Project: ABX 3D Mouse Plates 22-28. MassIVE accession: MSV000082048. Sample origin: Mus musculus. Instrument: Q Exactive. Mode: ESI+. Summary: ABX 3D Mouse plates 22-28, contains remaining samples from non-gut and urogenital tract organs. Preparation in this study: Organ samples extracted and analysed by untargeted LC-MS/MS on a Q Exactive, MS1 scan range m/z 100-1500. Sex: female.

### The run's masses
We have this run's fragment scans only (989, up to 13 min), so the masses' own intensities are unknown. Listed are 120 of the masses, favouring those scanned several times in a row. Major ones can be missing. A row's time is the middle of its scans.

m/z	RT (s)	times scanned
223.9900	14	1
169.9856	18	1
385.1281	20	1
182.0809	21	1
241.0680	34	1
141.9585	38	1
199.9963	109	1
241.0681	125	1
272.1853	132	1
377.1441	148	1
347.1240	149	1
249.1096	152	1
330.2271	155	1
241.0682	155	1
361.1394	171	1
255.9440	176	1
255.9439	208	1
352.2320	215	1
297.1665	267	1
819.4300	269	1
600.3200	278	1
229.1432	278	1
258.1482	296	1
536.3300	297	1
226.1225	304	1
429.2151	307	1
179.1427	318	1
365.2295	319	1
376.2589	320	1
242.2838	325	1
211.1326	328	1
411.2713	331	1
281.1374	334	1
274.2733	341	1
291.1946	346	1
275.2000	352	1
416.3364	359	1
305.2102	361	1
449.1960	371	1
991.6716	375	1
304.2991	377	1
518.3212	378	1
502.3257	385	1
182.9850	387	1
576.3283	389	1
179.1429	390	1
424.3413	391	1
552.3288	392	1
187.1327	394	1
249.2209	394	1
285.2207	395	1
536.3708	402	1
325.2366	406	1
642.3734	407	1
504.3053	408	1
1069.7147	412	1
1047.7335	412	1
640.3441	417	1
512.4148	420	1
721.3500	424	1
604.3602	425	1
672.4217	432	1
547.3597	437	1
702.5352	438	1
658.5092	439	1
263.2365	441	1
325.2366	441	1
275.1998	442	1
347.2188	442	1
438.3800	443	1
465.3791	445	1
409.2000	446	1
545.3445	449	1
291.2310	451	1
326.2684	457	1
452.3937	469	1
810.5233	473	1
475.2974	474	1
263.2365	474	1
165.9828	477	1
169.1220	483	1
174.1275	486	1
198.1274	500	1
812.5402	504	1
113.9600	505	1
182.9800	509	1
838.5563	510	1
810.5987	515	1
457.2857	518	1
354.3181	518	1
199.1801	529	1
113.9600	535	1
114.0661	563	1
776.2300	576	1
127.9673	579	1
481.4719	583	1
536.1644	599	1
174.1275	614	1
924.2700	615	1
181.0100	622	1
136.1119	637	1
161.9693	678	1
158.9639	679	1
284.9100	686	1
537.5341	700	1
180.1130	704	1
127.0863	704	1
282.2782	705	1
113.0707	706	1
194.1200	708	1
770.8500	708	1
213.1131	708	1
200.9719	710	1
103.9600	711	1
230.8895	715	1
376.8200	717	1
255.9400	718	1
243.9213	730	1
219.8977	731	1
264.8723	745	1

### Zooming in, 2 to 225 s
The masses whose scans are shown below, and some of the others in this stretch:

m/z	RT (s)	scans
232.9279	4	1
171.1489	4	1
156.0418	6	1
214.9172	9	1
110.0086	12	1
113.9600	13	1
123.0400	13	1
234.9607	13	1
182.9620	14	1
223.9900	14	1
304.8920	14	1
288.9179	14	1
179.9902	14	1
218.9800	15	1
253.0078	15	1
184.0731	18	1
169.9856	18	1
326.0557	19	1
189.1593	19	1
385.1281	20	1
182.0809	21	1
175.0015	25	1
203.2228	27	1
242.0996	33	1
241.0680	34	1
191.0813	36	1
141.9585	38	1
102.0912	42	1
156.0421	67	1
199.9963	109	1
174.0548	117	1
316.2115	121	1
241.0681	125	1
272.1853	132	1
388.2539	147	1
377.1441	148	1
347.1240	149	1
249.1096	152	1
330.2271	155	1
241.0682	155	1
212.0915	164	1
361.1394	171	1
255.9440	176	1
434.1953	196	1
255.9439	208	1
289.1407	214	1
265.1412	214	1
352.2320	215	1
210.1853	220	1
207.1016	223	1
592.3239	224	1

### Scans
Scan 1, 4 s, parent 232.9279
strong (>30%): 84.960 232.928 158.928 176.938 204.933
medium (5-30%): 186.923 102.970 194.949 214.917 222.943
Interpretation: Likely inorganic or metal-containing ion.

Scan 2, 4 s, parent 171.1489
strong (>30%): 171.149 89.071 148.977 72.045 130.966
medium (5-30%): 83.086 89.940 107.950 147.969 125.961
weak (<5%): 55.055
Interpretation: [M+H]+ of C9H18N2O; best candidate, uncertain: 3-Cyclohexyl-1,1-dimethylurea, CN(C)C(=O)NC1CCCCC1.
Assigned peaks:
- 171.149 C9H19N2O+ (precursor)
- 89.071 C3H9N2O+
- 83.086 C6H11+
- 72.045 C3H6NO+
- 55.055 C4H7+
Possible structures for C9H18N2O [M+H]+ (probability):
- 3-Cyclohexyl-1,1-dimethylurea, CN(C)C(=O)NC1CCCCC1: 0.60
- other: 0.40

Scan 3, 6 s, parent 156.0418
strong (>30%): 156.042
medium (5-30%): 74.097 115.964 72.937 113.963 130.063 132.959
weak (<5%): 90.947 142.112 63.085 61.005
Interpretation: Likely inorganic or metal-containing ion. A better scan would help confirm this.

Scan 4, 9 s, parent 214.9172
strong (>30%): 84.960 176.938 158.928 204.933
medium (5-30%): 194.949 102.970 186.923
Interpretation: Likely inorganic or metal-containing ion.

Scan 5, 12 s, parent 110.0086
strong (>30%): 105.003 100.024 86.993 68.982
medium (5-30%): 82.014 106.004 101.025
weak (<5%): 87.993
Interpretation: Reads as magnesium adduct ion (MgC3H4NO2+).

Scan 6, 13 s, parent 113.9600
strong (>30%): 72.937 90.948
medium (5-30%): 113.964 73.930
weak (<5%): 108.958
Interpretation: Likely inorganic or metal-containing ion.

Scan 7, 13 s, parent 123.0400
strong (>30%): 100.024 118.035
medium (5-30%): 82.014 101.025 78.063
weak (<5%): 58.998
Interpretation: Reads as magnesium adduct ion (MgC4H7N2O+).

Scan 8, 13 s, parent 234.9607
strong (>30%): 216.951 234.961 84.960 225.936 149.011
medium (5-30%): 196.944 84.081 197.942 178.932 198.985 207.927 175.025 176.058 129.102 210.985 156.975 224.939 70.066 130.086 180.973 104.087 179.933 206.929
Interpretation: Likely inorganic or metal-containing ion.

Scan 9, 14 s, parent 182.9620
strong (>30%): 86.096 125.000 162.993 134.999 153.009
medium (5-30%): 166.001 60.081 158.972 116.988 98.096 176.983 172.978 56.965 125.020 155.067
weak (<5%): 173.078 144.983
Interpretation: Likely inorganic or metal-containing ion. A better scan would help confirm this.

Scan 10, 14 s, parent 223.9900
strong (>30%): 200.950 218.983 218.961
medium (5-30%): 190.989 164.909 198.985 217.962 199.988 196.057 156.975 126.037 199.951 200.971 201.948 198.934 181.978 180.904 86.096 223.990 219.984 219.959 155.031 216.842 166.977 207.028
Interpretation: Likely inorganic or metal-containing ion.

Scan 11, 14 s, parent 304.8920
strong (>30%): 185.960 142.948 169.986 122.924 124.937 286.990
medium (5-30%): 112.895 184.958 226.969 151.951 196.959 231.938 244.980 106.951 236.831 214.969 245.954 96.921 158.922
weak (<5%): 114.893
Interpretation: Likely inorganic or metal-containing ion.

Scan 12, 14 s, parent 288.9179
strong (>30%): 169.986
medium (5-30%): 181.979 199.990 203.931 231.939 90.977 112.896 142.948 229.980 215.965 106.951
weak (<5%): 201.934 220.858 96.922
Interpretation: Likely inorganic or metal-containing ion.

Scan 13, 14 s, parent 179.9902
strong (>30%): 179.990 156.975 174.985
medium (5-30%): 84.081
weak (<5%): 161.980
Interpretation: Likely inorganic or metal-containing ion.

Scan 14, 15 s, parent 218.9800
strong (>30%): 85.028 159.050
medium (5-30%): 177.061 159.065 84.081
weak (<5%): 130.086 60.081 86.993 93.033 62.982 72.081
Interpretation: Likely inorganic or metal-containing ion. A better scan would help confirm this.

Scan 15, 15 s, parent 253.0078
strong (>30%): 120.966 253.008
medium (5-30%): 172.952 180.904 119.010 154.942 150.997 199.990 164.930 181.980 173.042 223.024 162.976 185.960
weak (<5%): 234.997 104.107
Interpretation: Likely formula C5H11O8P ([M+Na]+, ion C5H11NaO8P+). Much of the strong signal is not assigned to this ion.

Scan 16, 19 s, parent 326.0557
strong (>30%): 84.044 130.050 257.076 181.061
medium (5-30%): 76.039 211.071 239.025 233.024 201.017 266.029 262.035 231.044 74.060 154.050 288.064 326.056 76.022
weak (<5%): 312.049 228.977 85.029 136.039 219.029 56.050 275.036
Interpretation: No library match. No confident formula. Low-mass fragments fit 154.050 C7H8NO3+, 130.050 C5H8NO3+, 84.044 C4H6NO+, 76.039 C2H6NO2+, 74.060 C3H8NO+.

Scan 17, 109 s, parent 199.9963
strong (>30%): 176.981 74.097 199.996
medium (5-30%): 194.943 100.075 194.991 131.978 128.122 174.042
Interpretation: Likely inorganic or metal-containing ion. A better scan would help confirm this.

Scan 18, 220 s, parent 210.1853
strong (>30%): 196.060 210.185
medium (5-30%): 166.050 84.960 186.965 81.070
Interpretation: Best ion formula, uncertain: C13H24NO+. This spectrum alone may not be enough to confirm it. Much of the strong signal is not assigned to this ion.

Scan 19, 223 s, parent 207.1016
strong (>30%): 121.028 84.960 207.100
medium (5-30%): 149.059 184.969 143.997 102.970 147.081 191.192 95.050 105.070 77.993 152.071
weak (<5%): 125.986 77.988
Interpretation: Best ion formula, uncertain: C12H15O3+. A better scan would help confirm this.
Assigned peaks:
- 207.100 C12H15O3+ (precursor)
- 149.059 C9H9O2+
- 147.081 C10H11O+
- 121.028 C7H5O2+
- 105.070 C8H9+
- 95.050 C6H7O+

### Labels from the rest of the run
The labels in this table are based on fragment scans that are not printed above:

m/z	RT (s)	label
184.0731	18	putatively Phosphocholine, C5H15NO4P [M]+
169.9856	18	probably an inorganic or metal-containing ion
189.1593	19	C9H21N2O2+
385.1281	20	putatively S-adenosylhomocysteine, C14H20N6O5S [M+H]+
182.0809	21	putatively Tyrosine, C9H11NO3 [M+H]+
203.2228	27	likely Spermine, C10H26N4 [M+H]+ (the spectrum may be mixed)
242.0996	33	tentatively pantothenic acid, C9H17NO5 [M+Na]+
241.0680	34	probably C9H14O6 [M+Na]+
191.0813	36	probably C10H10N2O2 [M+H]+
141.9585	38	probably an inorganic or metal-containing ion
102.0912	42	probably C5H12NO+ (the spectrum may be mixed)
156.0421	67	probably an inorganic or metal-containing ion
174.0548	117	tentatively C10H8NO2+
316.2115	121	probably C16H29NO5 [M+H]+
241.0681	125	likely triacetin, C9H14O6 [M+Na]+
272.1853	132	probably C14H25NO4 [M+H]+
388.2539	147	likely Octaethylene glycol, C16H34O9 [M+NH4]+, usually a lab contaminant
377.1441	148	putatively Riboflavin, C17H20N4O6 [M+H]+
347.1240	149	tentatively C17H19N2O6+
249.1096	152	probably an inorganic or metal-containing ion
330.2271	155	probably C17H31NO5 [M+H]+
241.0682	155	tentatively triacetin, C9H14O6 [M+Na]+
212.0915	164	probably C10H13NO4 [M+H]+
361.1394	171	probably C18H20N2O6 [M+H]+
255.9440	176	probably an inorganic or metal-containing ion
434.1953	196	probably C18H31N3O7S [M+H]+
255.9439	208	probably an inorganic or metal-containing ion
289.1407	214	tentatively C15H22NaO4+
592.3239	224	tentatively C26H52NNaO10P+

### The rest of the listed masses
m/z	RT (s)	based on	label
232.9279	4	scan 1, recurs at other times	probably an inorganic or metal-containing ion (perhaps background, or a peak's tail)
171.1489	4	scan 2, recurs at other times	tentatively 3-Cyclohexyl-1,1-dimethylurea, C9H18N2O [M+H]+ (perhaps background, or a peak's tail)
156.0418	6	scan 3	probably an inorganic or metal-containing ion
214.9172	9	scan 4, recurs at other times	probably an inorganic or metal-containing ion (perhaps background, or a peak's tail)
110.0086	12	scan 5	probably a magnesium adduct ion
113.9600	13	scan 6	probably an inorganic or metal-containing ion
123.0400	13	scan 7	probably a magnesium adduct ion
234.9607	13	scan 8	probably an inorganic or metal-containing ion
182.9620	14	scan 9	probably an inorganic or metal-containing ion
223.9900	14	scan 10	probably an inorganic or metal-containing ion
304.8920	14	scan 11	probably an inorganic or metal-containing ion
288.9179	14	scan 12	probably an inorganic or metal-containing ion
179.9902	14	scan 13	probably an inorganic or metal-containing ion
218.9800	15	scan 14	probably an inorganic or metal-containing ion
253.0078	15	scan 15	probably C5H11O8P [M+Na]+ (the spectrum may be mixed)
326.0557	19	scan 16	no label
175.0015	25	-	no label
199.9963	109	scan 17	probably an inorganic or metal-containing ion
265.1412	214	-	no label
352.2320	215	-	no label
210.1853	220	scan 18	tentatively C13H24NO+ (the spectrum may be mixed)
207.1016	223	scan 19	tentatively C12H15O3+